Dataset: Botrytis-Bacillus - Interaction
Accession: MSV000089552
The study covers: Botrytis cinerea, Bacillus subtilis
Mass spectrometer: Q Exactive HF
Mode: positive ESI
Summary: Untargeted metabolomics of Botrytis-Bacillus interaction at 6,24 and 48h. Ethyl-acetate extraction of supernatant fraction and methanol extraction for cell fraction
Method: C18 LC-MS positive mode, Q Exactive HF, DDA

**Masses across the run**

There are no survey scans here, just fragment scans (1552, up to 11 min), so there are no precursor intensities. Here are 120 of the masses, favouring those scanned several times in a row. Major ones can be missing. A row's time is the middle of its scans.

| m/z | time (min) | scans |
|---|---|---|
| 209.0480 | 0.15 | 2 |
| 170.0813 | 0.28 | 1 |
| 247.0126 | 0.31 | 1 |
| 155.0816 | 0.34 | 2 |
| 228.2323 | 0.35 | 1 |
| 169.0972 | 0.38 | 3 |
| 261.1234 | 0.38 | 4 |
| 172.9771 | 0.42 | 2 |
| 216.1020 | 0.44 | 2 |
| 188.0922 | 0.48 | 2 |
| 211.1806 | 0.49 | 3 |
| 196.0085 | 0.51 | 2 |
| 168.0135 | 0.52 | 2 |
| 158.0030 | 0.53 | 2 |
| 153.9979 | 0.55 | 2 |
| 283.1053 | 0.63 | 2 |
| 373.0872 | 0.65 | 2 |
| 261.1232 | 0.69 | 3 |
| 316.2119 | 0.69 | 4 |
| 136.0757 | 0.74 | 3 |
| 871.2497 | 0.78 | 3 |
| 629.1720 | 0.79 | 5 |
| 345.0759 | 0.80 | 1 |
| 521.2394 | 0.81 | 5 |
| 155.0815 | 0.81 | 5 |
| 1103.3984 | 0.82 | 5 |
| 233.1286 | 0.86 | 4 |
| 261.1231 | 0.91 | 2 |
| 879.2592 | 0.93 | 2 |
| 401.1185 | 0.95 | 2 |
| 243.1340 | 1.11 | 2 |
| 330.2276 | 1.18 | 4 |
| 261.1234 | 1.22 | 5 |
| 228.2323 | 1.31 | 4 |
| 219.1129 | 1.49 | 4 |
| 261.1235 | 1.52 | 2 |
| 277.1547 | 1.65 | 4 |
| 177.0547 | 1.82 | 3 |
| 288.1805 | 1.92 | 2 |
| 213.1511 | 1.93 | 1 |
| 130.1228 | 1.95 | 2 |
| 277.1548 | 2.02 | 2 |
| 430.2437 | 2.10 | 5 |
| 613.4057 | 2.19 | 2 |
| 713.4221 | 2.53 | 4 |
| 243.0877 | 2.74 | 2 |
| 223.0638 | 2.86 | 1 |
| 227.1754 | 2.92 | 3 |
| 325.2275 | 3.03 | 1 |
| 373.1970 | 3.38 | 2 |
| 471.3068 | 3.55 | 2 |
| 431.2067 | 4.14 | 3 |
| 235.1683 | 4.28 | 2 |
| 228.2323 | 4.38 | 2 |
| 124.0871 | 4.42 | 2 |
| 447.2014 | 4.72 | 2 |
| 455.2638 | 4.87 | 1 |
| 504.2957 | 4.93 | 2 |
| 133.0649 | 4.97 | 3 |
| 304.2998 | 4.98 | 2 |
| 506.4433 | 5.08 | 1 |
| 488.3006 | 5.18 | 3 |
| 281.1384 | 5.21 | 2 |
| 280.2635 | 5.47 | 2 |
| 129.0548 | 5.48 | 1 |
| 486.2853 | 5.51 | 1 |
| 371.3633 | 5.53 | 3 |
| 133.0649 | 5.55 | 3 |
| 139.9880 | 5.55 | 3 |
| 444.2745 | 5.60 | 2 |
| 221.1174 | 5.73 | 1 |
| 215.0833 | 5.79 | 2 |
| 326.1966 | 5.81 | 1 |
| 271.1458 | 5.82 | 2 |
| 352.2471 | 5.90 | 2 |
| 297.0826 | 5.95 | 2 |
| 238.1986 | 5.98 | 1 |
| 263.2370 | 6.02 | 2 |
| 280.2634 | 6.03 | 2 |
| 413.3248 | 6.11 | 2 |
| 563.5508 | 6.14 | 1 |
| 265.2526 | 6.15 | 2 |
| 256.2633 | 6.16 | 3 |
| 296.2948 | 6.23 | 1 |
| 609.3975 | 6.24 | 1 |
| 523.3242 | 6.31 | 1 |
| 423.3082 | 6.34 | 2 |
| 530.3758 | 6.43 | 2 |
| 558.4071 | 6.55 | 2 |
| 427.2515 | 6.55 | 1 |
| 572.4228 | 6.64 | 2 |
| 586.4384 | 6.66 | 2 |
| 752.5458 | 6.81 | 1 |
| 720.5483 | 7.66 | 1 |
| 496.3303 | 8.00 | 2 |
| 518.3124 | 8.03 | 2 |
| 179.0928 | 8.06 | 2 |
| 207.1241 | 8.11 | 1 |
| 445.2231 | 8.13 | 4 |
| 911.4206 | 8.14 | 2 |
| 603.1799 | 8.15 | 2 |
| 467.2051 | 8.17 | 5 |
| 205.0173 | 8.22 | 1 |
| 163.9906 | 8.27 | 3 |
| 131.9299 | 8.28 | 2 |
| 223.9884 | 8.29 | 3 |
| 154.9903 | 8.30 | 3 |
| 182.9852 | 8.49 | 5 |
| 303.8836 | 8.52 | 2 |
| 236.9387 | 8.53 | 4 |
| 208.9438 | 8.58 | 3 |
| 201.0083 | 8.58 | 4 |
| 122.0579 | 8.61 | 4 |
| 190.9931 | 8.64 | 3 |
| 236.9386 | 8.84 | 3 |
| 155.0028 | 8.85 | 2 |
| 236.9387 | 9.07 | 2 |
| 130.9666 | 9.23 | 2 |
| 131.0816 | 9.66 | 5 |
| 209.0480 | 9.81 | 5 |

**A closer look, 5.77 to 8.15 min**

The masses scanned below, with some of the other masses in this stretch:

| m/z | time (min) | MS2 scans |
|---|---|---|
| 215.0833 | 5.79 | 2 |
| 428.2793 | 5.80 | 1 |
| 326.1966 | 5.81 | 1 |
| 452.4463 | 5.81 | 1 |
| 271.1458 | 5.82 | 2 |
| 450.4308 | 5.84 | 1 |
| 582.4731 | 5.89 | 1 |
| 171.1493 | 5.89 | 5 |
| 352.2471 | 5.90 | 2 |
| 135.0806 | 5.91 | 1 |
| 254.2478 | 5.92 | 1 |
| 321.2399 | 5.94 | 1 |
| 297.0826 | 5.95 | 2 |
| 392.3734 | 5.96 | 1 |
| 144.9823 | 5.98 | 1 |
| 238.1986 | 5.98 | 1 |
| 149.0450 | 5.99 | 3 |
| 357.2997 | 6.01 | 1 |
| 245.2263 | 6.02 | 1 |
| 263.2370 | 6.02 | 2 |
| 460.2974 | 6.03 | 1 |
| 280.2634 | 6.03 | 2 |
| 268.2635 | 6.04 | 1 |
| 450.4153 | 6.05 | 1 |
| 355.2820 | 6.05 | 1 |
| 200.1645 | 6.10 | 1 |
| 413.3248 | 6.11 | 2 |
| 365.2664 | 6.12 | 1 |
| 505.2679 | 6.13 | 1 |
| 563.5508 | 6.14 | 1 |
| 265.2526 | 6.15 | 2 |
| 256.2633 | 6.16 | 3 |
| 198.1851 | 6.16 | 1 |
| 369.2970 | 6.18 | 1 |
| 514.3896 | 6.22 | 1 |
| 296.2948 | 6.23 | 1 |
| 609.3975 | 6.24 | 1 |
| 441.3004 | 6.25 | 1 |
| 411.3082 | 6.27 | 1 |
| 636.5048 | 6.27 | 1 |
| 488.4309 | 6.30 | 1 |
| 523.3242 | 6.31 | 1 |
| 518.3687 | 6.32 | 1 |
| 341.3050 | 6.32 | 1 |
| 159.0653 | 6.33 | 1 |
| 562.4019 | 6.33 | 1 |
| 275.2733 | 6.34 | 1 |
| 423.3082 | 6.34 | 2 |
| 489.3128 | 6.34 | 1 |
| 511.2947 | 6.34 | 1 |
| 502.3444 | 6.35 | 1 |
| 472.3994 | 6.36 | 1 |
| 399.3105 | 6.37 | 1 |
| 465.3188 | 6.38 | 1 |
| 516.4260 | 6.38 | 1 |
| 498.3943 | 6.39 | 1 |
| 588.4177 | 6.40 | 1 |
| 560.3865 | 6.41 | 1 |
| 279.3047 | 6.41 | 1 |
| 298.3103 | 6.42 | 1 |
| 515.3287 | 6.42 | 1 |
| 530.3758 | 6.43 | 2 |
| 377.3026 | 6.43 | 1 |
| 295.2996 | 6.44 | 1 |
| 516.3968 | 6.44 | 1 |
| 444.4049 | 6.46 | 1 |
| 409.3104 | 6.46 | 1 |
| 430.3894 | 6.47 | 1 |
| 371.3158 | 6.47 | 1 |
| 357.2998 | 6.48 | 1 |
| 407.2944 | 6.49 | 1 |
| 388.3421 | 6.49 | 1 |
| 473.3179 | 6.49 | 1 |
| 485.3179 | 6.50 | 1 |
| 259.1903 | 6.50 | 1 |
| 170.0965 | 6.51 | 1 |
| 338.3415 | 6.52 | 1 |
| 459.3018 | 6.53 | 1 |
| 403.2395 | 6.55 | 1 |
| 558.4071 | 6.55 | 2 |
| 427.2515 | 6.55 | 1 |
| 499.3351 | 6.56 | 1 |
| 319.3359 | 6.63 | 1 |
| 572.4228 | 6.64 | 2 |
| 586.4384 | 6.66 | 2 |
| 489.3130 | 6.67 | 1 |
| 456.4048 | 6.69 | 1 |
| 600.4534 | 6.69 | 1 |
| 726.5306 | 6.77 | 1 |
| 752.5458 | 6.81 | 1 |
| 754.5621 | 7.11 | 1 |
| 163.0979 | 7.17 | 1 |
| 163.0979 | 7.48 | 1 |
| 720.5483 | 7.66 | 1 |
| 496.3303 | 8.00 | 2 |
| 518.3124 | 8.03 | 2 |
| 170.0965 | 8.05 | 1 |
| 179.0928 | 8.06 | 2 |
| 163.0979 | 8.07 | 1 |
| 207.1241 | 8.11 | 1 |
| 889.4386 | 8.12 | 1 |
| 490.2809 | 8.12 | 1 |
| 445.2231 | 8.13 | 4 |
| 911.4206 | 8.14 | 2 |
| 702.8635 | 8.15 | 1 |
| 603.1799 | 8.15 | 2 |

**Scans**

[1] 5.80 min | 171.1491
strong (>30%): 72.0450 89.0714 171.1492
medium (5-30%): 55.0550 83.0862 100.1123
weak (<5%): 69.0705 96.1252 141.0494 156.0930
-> Ion C9H19N2O+, likely [M+H]+ of C9H18N2O; structure open.
Assigned peaks:
171.1492 precursor
100.1123 C6H14N+ loss of C3H5NO
89.0714 C3H9N2O+ loss of C6H10
83.0862 C6H11+ loss of C3H8N2O
72.0450 C3H6NO+ loss of C6H13N
55.0550 C4H7+
Possible structures for C9H18N2O [M+H]+ (probability):
3-Cyclohexyl-1,1-dimethylurea, CN(C)C(=O)NC1CCCCC1, p=0.28
none of these, p=0.72

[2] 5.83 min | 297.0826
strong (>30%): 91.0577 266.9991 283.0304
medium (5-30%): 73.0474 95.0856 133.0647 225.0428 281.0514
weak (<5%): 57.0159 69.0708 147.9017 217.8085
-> Likely iron adduct ion: FeC10H25O4S+.

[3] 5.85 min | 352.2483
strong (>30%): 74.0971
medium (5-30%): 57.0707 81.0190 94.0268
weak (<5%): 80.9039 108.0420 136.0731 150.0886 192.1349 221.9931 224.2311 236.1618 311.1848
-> Tentative composition C20H34NO4+.
Assigned peaks:
74.0971 C4H12N+
57.0707 C4H9+

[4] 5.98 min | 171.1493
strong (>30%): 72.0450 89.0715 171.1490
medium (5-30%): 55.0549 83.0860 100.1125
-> Ion C9H19N2O+, likely [M+H]+ of C9H18N2O; structure open.
Assigned peaks:
171.1490 precursor
100.1125 C6H14N+ loss of C3H5NO
89.0715 C3H9N2O+ loss of C6H10
83.0860 C6H11+ loss of C3H8N2O
72.0450 C3H6NO+ loss of C6H13N
55.0549 C4H7+
Possible structures for C9H18N2O [M+H]+ (probability):
3-Cyclohexyl-1,1-dimethylurea, CN(C)C(=O)NC1CCCCC1, p=0.28
none of these, p=0.72

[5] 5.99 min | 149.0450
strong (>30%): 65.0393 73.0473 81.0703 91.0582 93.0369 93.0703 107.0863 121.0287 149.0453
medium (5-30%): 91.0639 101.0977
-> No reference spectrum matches. No confident formula.

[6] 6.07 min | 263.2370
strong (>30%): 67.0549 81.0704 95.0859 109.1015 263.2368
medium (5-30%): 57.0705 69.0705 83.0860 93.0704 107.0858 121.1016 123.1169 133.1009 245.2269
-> The ion is C18H31O+. Likely class: Fatty Acyls.
Assigned peaks:
263.2368 precursor
245.2269 C18H29+ loss of H2O
133.1009 C10H13+
123.1169 C9H15+
121.1016 C9H13+
109.1015 C8H13+
107.0858 C8H11+
95.0859 C7H11+
93.0704 C7H9+
83.0860 C6H11+
81.0704 C6H9+
69.0705 C5H9+
67.0549 C5H7+
57.0705 C4H9+

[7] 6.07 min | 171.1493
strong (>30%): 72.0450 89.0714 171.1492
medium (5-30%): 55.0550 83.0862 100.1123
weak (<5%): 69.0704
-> Ion C9H19N2O+, likely [M+H]+ of C9H18N2O; structure open.
Assigned peaks:
171.1492 precursor
100.1123 C6H14N+ loss of C3H5NO
89.0714 C3H9N2O+ loss of C6H10
83.0862 C6H11+ loss of C3H8N2O
72.0450 C3H6NO+ loss of C6H13N
55.0550 C4H7+
Possible structures for C9H18N2O [M+H]+ (probability):
3-Cyclohexyl-1,1-dimethylurea, CN(C)C(=O)NC1CCCCC1, p=0.28
none of these, p=0.72

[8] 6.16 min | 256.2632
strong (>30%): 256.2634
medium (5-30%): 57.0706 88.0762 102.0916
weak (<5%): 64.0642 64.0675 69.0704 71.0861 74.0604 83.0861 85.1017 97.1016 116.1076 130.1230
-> Likely Palmitamide, CCCCCCCCCCCCCCCC(N)=O or a close isomer (C16H33NO, [M+H]+).
Assigned peaks:
256.2634 precursor
130.1230 C7H16NO+
116.1076 C6H14NO+
102.0916 C5H12NO+
97.1016 C7H13+
88.0762 C4H10NO+
85.1017 C6H13+
83.0861 C6H11+
74.0604 C3H8NO+
71.0861 C5H11+
69.0704 C5H9+
57.0706 C4H9+

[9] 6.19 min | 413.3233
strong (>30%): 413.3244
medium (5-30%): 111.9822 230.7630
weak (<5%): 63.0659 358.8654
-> The ion is C22H46NaO5+. This ion alone may not settle the call.

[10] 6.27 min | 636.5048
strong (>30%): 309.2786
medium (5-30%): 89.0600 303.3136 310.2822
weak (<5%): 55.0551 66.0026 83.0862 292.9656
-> Ion C34H70NO9+, likely [M+NH4]+ of C34H66O9; structure open.
Assigned peaks:
309.2786 C20H37O2+
83.0862 C6H11+
55.0551 C4H7+
Possible structures for C34H66O9 [M+NH4]+ (probability):
CCCCCCCCC=CCCCCCCCC(=O)OCCOCCOCCOCCOCCOCCOCCOCC (in silico), p=0.20
none of these, p=0.80

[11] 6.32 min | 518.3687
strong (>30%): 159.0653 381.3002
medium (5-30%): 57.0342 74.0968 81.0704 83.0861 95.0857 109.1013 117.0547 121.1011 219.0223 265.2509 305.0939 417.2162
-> Ion C27H52NO8+, likely [M+NH4]+ of C27H48O8; structure open.
Assigned peaks:
381.3002 C23H41O4+
159.0653 C7H11O4+
121.1011 C9H13+
117.0547 C5H9O3+
109.1013 C8H13+
95.0857 C7H11+
83.0861 C6H11+
81.0704 C6H9+
57.0342 C3H5O+
Possible structures for C27H48O8 [M+NH4]+ (probability):
2,3-diacetyloxypropyl 12-acetyloxyoctadecanoate, CCCCCCC(CCCCCCCCCCC(=O)OCC(COC(C)=O)OC(C)=O)OC(C)=O, p=0.45
1,3-diacetyloxypropan-2-yl 12-acetyloxyoctadecanoate, CCCCCCC(CCCCCCCCCCC(=O)OC(COC(C)=O)COC(C)=O)OC(C)=O, p=0.07
CCCCCCCC(CCCCCCCCCC(=O)OCC(COC(C)=O)OC(C)=O)OC(C)=O, p=0.06
2,3-diacetyloxypropyl 9-acetyloxyoctadecanoate, CCCCCCCCCC(CCCCCCCC(=O)OCC(COC(C)=O)OC(C)=O)OC(C)=O, p=0.04
1,3-diacetyloxypropan-2-yl 10-acetyloxyoctadecanoate, CCCCCCCCC(CCCCCCCCC(=O)OC(COC(C)=O)COC(C)=O)OC(C)=O, p=0.03
none of these, p=0.35

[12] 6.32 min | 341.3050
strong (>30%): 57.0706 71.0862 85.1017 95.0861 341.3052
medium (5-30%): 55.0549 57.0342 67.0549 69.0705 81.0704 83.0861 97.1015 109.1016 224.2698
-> Probably MG 18:0, C21H42O4, as [M+H-H2O]+.
Assigned peaks:
341.3052 precursor
109.1016 C8H13+
97.1015 C7H13+
95.0861 C7H11+
85.1017 C6H13+
83.0861 C6H11+
81.0704 C6H9+
71.0862 C5H11+
69.0705 C5H9+
67.0549 C5H7+
57.0706 C4H9+
57.0342 C3H5O+
55.0549 C4H7+

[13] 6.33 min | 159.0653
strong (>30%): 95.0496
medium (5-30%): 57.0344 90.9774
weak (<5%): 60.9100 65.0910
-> The ion is C7H11O4+.
Assigned peaks:
95.0496 C6H7O+ loss of CH2O2 + H2O
57.0344 C3H5O+
Possible structures for C7H14O6 [M+H-2H2O]+ (probability):
Quebrachitol, COC1C(O)C(O)C(O)C(O)C1O, p=0.27
none of these, p=0.73

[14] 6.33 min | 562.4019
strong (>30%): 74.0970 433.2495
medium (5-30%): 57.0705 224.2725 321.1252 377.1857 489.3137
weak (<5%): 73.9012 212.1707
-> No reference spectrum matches. No confident formula. Fragments with one fitting formula: 74.0970 C4H12N+, 57.0705 C4H9+.

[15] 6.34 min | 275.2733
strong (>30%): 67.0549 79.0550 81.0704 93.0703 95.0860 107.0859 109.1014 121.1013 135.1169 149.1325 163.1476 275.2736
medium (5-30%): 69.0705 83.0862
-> The ion is C20H35+.
Assigned peaks:
275.2736 precursor
163.1476 C12H19+
149.1325 C11H17+
135.1169 C10H15+
121.1013 C9H13+
109.1014 C8H13+
107.0859 C8H11+
95.0860 C7H11+
93.0703 C7H9+
83.0862 C6H11+
81.0704 C6H9+
79.0550 C6H7+
69.0705 C5H9+
67.0549 C5H7+

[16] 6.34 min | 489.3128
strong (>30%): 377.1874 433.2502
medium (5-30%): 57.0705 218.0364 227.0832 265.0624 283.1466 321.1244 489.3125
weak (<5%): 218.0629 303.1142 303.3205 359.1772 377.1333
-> Ion C29H46O4P+, likely [M+H]+ of C29H45O4P; structure open.
Assigned peaks:
489.3125 precursor
433.2502 C25H38O4P+ loss of C4H8
377.1874 C21H30O4P+
359.1772 C21H28O3P+
283.1466 C15H24O3P+
265.0624 C13H14O4P+
227.0832 C11H16O3P+
57.0705 C4H9+
Possible structures for C29H45O4P [M+H]+ (probability):
bis(2,4-ditert-butylphenyl) methyl phosphate, COP(=O)(Oc1ccc(C(C)(C)C)cc1C(C)(C)C)Oc1ccc(C(C)(C)C)cc1C(C)(C)C, p=0.25
COP(O)Oc1c(-c2cc(C(C)(C)C)cc(C(C)(C)C)c2O)cc(C(C)(C)C)cc1C(C)(C)C, p=0.04
none of these, p=0.71

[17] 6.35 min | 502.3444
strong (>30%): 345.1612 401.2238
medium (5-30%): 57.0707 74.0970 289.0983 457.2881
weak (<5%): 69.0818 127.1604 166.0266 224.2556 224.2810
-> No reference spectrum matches. No confident formula. Losses from the precursor: C2H7N to 457.2881. Fragments with one fitting formula: 74.0970 C4H12N+.

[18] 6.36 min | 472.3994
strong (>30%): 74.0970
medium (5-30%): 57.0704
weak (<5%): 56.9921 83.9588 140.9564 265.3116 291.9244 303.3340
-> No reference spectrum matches. Formula candidates: C27H54NO5+ 0.75. Assuming C27H54NO5+: fragment formulas: 74.0970 C4H12N+, 57.0704 C4H9+.

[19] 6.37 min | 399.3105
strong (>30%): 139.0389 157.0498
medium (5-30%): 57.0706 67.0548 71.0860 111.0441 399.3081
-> Ion C23H43O5+, likely [M+H]+ of C23H42O5; structure open.
Assigned peaks:
399.3081 precursor
157.0498 C7H9O4+
139.0389 C7H7O3+
111.0441 C6H7O2+
71.0860 C5H11+
67.0548 C5H7+
57.0706 C4H9+

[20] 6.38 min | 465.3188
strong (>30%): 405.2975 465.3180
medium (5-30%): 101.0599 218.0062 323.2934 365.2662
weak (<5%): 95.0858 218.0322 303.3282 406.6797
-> Ion C25H46NaO6+, likely [M+Na]+ of C25H46O6; structure open.
Assigned peaks:
465.3180 precursor
405.2975 C23H42NaO4+ loss of C2H4O2
365.2662 C20H38NaO4+
323.2934 C19H40NaO2+
101.0599 C5H9O2+

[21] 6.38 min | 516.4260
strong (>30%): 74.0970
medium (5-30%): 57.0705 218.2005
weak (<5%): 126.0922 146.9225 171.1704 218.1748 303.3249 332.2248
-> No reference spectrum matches. Formula candidates: C29H58NO6+ 0.70. Fragments with one fitting formula: 74.0970 C4H12N+.

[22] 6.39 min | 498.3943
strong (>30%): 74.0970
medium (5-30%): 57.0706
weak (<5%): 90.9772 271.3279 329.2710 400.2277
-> Tentative composition C32H52NO3+.
Assigned peaks:
74.0970 C4H12N+
57.0706 C4H9+

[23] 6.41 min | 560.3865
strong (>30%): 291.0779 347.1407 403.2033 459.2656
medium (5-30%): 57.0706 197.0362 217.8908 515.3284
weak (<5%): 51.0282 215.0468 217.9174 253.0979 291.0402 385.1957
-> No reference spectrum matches. Formula candidates: C33H55NO4P+ 0.46.

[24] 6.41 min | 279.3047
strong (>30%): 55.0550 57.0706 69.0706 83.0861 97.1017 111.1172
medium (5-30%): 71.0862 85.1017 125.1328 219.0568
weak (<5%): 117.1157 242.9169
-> The ion is C20H39+.
Assigned peaks:
125.1328 C9H17+
111.1172 C8H15+
97.1017 C7H13+
85.1017 C6H13+
83.0861 C6H11+
71.0862 C5H11+
69.0706 C5H9+
57.0706 C4H9+
55.0550 C4H7+
Possible structures for C20H40O [M+H-H2O]+ (probability):
phytol, CC(=CCO)CCCC(C)CCCC(C)CCCC(C)C, p=0.38
Isophytol, C=CC(C)(O)CCCC(C)CCCC(C)CCCC(C)C, p=0.06
1-methylcyclononadecan-1-ol, CC1(O)CCCCCCCCCCCCCCCCCC1, p=0.04
2-methylnonadec-10-en-2-ol, CCCCCCCCC=CCCCCCCCC(C)(C)O, p=0.04
none of these, p=0.48

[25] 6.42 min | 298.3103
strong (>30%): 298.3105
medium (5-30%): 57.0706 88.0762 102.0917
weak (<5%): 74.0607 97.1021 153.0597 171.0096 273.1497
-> [M+H]+ of C19H39NO; a weak lead is nonadecanamide, CCCCCCCCCCCCCCCCCCC(N)=O or something close to it.
Assigned peaks:
298.3105 precursor
102.0917 C5H12NO+
97.1021 C7H13+
88.0762 C4H10NO+
74.0607 C3H8NO+
57.0706 C4H9+

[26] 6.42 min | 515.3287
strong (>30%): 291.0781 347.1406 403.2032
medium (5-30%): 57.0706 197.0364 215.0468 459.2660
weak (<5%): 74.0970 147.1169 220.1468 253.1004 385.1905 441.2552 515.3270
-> Ion C31H48O4P+, likely [M+H]+ of C31H47O4P; structure open.
Assigned peaks:
515.3270 precursor
459.2660 C27H40O4P+ loss of C4H8
403.2032 C23H32O4P+
347.1406 C19H24O4P+
291.0781 C15H16O4P+
215.0468 C9H12O4P+
197.0364 C9H10O3P+
57.0706 C4H9+

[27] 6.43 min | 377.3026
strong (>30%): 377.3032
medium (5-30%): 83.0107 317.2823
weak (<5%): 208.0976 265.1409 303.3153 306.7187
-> Ion C22H42NaO3+, likely [M+Na]+ of C22H42O3; structure open.
Assigned peaks:
377.3032 precursor
317.2823 C20H38NaO+ loss of C2H4O2
83.0107 C2H4NaO2+

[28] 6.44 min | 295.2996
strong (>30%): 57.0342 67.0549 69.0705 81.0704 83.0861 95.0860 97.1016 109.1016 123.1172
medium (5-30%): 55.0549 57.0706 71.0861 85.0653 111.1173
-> The ion is C20H39O+.
Assigned peaks:
123.1172 C9H15+
111.1173 C8H15+
109.1016 C8H13+
97.1016 C7H13+
95.0860 C7H11+
85.0653 C5H9O+
83.0861 C6H11+
81.0704 C6H9+
71.0861 C5H11+
69.0705 C5H9+
67.0549 C5H7+
57.0706 C4H9+
57.0342 C3H5O+
55.0549 C4H7+

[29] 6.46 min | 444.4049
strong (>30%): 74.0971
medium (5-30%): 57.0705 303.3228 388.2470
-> The ion is C26H54NO4+. This scan alone may not settle the call.
Assigned peaks:
74.0971 C4H12N+
57.0705 C4H9+
Possible structures for C26H53NO4 [M+H]+ (probability):
(1-hydroxy-3-octadecoxypropan-2-yl) N-butylcarbamate, CCCCCCCCCCCCCCCCCCOCC(CO)OC(=O)NCCCC, p=0.12
none of these, p=0.88

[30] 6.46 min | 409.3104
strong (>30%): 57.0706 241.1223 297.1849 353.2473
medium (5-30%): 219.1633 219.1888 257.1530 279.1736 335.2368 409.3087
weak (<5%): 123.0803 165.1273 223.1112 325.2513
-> Ion C28H41O2+, likely [M+H]+ of C28H40O2; structure open.
Assigned peaks:
409.3087 precursor
335.2368 C24H31O+ loss of C4H10O
297.1849 C20H25O2+
241.1223 C16H17O2+
57.0706 C4H9+
Possible structures for C28H40O2 [M+H]+ (probability):
CC(C)(C)C1=CC(=C2C=C(C(C)(C)C)C(=O)C(C(C)(C)C)=C2)C=C(C(C)(C)C)C1=O, p=0.34
CC(C)(C)C1=CC(=C2C=C(C(C)(C)C)C=C(C(C)(C)C)C2=O)C(=O)C(C(C)(C)C)=C1, p=0.10
CCC(C)C1=CC(=C2C=C(C(C)CC)C(=O)C(C(C)CC)=C2)C=C(C(C)CC)C1=O, p=0.06
CC(C)(C)C1=CC(=O)C=C(C(C)(C)C)C1=C1C(C(C)(C)C)=CC(=O)C=C1C(C)(C)C, p=0.03
none of these, p=0.47

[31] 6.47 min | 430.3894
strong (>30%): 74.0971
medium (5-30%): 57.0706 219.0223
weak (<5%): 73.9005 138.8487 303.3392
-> Tentative composition C25H52NO4+.
Assigned peaks:
74.0971 C4H12N+
57.0706 C4H9+

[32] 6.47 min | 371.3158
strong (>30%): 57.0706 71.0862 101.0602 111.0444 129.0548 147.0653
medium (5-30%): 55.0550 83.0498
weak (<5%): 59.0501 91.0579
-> Di(2-ethylhexyl) adipate, C22H42O4, [M+H]+, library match (level 2). SMILES CCCCC(CC)COC(=O)CCCCC(=O)OCC(CC)CCCC.
Assigned peaks:
147.0653 C6H11O4+
129.0548 C6H9O3+
111.0444 C6H7O2+
101.0602 C5H9O2+
83.0498 C5H7O+
71.0862 C5H11+
57.0706 C4H9+ from *CCCC
55.0550 C4H7+

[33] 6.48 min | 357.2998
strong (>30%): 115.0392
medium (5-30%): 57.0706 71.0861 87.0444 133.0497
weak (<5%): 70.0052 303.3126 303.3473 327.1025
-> Ion C21H41O4+, likely [M+H]+ of C21H40O4; structure open. Likely class: Fatty Acyls.
Assigned peaks:
133.0497 C5H9O4+
115.0392 C5H7O3+
87.0444 C4H7O2+
71.0861 C5H11+
57.0706 C4H9+
Possible structures for C21H40O4 [M+H]+ (probability):
bis(2-ethylhexyl) pentanedioate, CCCCC(CC)COC(=O)CCCC(=O)OCC(CC)CCCC, p=0.14
bis(2-ethylhexyl) 2-methylbutanedioate, CCCCC(CC)COC(=O)CC(C)C(=O)OCC(CC)CCCC, p=0.03
none of these, p=0.83

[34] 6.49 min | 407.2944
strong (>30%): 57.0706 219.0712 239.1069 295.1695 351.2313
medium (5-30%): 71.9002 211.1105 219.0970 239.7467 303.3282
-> Tentative composition C28H39O2+.
Assigned peaks:
295.1695 C20H23O2+
239.1069 C16H15O2+
57.0706 C4H9+
Possible structures for C28H38O2 [M+H]+ (probability):
CC(C)(C)c1cc2c(c(-c3c(O)c(C(C)(C)C)cc4c3CCCC4)c1O)CCCC2, p=0.26
CC(C)=CC1=CC(=C2C=C(C(C)(C)C)C(=O)C(C(C)(C)C)=C2)C=C(C(C)(C)C)C1=O, p=0.05
CC(C)C1=CC(=C=C2C=C(C(C)(C)C)C(=O)C(C(C)(C)C)=C2)C=C(C(C)(C)C)C1=O (in silico), p=0.03
none of these, p=0.66

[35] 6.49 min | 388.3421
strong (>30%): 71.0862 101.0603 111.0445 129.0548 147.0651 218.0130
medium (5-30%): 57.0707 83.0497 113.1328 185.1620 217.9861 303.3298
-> Elutes with scan 32, and together they fit one molecule, C22H42O4, as [M+H]+ there and [M+NH4]+ here. Best structure, with high confidence: Di(2-ethylhexyl) adipate, CCCCC(CC)COC(=O)CCCCC(=O)OCC(CC)CCCC (C22H42O4, [M+NH4]+). Likely class: Fatty Acyls.
Assigned peaks:
147.0651 C6H11O4+
129.0548 C6H9O3+
113.1328 C8H17+ from *CC(CC)CCCC
111.0445 C6H7O2+
101.0603 C5H9O2+
83.0497 C5H7O+
71.0862 C5H11+
57.0707 C4H9+ from *CCCC
Possible structures for C22H42O4 [M+NH4]+ (probability):
Di(2-ethylhexyl) adipate, CCCCC(CC)COC(=O)CCCCC(=O)OCC(CC)CCCC, p=0.91
none of these, p=0.09

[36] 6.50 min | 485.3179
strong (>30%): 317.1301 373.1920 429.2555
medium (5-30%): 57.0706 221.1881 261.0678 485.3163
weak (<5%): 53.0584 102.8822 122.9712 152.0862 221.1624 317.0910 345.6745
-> Tentative composition C30H46O3P+.
Assigned peaks:
485.3163 precursor
429.2555 C26H38O3P+ loss of C4H8
317.1301 C18H22O3P+
261.0678 C14H14O3P+
57.0706 C4H9+

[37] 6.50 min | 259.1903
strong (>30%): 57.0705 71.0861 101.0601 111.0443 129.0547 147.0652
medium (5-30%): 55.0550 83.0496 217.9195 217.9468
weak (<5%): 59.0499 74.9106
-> Likely Mono(2-ethylhexyl) adipate, CCCCC(CC)COC(=O)CCCCC(=O)O or a close isomer (C14H26O4, [M+H]+). Likely class: Fatty Acyls.
Assigned peaks:
147.0652 C6H11O4+
129.0547 C6H9O3+
111.0443 C6H7O2+
101.0601 C5H9O2+
83.0496 C5H7O+
71.0861 C5H11+
57.0705 C4H9+
55.0550 C4H7+
Possible structures for C14H26O4 [M+H]+ (probability):
Mono(2-ethylhexyl) adipate, CCCCC(CC)COC(=O)CCCCC(=O)O, p=0.28
Diisobutyl adipate, CC(C)COC(=O)CCCCC(=O)OCC(C)C, p=0.04
none of these, p=0.68

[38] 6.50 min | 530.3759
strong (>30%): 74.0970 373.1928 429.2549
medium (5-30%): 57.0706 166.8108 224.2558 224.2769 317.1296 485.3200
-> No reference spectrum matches. No confident formula. Losses from the precursor: C2H7N to 485.3200. Fragments with one fitting formula: 74.0970 C4H12N+.

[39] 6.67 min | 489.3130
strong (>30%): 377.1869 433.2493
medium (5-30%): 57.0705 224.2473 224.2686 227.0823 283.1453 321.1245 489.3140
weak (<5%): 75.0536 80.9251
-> Ion C29H46O4P+, likely [M+H]+ of C29H45O4P; structure open.

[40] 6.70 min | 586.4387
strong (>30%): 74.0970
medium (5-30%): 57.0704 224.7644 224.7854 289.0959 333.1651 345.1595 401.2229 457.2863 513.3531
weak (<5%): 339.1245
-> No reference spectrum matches. No confident formula. Fragments with one fitting formula: 74.0970 C4H12N+, 57.0704 C4H9+.

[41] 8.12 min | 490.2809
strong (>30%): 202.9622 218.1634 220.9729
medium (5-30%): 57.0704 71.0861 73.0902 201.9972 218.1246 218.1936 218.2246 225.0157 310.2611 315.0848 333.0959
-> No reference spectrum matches. No confident formula. Fragments with one fitting formula: 71.0861 C5H11+, 57.0704 C4H9+.

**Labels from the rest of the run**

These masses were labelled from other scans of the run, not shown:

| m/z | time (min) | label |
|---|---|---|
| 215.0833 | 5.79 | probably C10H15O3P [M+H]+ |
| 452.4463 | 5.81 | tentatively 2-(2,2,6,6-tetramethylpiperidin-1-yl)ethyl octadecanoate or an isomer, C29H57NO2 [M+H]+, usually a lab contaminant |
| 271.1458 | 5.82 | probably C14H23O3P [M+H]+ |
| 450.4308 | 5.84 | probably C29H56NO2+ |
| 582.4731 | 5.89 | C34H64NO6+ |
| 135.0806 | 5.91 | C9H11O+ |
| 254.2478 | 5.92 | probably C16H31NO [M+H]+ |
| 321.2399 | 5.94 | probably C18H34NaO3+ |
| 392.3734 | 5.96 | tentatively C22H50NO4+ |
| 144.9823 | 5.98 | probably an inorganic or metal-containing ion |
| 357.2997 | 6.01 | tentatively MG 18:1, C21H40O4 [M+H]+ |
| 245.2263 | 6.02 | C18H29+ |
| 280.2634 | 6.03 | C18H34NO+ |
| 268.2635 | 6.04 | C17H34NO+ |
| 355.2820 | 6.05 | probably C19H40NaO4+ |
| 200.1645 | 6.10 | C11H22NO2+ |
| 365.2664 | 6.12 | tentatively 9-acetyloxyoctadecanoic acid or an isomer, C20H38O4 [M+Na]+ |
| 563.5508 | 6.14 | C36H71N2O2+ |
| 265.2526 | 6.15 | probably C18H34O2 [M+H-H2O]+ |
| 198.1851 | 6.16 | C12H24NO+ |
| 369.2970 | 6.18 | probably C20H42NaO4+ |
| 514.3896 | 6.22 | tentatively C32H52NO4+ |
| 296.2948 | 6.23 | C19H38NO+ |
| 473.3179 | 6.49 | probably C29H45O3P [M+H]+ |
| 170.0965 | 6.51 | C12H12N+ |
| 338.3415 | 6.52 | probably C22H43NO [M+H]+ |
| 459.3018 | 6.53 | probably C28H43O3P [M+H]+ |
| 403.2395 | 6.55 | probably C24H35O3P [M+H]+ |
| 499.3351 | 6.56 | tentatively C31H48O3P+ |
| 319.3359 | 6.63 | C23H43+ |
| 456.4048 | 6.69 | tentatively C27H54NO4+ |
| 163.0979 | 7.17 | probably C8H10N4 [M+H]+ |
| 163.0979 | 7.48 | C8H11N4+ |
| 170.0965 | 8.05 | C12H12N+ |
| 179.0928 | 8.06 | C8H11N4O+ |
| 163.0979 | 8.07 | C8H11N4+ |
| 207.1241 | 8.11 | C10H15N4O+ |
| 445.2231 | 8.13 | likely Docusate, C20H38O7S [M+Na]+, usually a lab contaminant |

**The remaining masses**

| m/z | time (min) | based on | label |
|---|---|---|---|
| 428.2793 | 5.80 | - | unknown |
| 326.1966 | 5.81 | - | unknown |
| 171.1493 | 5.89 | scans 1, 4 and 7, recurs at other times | probably C9H18N2O [M+H]+ (perhaps background, or a peak's tail) |
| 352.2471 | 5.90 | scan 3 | tentatively C20H34NO4+ |
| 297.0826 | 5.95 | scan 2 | probably an iron adduct ion |
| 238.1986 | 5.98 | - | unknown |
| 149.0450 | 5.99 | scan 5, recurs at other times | unknown (perhaps background, or a peak's tail) |
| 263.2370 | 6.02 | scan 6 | C18H31O+ |
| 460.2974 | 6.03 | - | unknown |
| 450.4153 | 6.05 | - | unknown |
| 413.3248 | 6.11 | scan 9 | probably C22H46NaO5+ |
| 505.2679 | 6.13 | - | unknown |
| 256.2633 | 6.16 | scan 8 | likely Palmitamide or an isomer, C16H33NO [M+H]+, usually a lab contaminant |
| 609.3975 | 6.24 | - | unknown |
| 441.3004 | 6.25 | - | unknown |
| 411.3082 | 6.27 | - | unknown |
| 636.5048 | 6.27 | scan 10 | probably C34H66O9 [M+NH4]+ |
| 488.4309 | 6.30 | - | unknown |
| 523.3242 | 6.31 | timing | probably [M+Na]+ of the molecule that gives 518.3687 (C27H48O8) |
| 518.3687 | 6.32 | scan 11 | probably C27H48O8 [M+NH4]+ |
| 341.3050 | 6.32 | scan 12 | likely MG 18:0, C21H42O4 [M+H-H2O]+ |
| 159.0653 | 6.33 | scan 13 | C7H11O4+ |
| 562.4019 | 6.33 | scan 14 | unknown |
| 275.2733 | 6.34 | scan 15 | C20H35+ |
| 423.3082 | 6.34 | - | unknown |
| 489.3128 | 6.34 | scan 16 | probably C29H45O4P [M+H]+ |
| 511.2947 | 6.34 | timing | probably [M+Na]+ of the molecule that gives 489.3128 (C29H45O4P) |
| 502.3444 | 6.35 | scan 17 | unknown |
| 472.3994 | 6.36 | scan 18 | unknown |
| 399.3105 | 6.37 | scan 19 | probably C23H42O5 [M+H]+ |
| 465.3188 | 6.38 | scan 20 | probably C25H46O6 [M+Na]+ |
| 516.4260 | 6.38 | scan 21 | unknown |
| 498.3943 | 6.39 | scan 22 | tentatively C32H52NO3+ |
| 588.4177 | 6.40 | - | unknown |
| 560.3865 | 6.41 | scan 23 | unknown |
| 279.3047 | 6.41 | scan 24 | C20H39+ |
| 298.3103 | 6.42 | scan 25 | tentatively nonadecanamide or an isomer, C19H39NO [M+H]+ |
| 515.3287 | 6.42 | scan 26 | probably C31H47O4P [M+H]+ |
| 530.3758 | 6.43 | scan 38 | unknown |
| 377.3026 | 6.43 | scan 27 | probably C22H42O3 [M+Na]+ |
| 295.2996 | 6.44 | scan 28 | C20H39O+ |
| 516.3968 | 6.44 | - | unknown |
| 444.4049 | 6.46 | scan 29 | probably C26H54NO4+ |
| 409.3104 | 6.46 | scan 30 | probably C28H40O2 [M+H]+ |
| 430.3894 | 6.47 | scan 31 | tentatively C25H52NO4+ |
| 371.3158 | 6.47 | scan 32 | putatively Di(2-ethylhexyl) adipate, C22H42O4 [M+H]+, usually a lab contaminant |
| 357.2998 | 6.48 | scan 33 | probably C21H40O4 [M+H]+ |
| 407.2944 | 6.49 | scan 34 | tentatively C28H39O2+ |
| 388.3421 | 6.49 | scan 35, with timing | probably [M+NH4]+ of the molecule that gives 371.3158 (putatively Di(2-ethylhexyl) adipate), usually a lab contaminant |
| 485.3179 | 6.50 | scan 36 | tentatively C30H46O3P+ |
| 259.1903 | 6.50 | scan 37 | likely Mono(2-ethylhexyl) adipate or an isomer, C14H26O4 [M+H]+, usually a lab contaminant |
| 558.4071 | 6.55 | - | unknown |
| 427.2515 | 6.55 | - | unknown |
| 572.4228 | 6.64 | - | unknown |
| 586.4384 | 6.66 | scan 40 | unknown |
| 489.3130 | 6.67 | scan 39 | probably C29H45O4P [M+H]+ |
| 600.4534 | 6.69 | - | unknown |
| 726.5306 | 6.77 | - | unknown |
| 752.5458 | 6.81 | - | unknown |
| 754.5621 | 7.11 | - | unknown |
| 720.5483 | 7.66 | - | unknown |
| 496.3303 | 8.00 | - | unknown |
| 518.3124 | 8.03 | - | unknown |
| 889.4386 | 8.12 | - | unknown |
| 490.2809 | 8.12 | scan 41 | unknown |
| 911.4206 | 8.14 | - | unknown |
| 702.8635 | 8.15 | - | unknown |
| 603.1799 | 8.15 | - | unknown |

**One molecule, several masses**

- At 6.32 min, 2 masses probably come from one molecule, C27H48O8: 518.3687 [M+NH4]+ and 523.3242 [M+Na]+.
- At 6.34 min, 2 masses probably come from one molecule, C29H45O4P: 489.3128 [M+H]+ and 511.2947 [M+Na]+.
- At 6.47 min, 2 masses probably come from one molecule, putatively Di(2-ethylhexyl) adipate (C22H42O4), usually a lab contaminant: 371.3158 [M+H]+ and 388.3421 [M+NH4]+.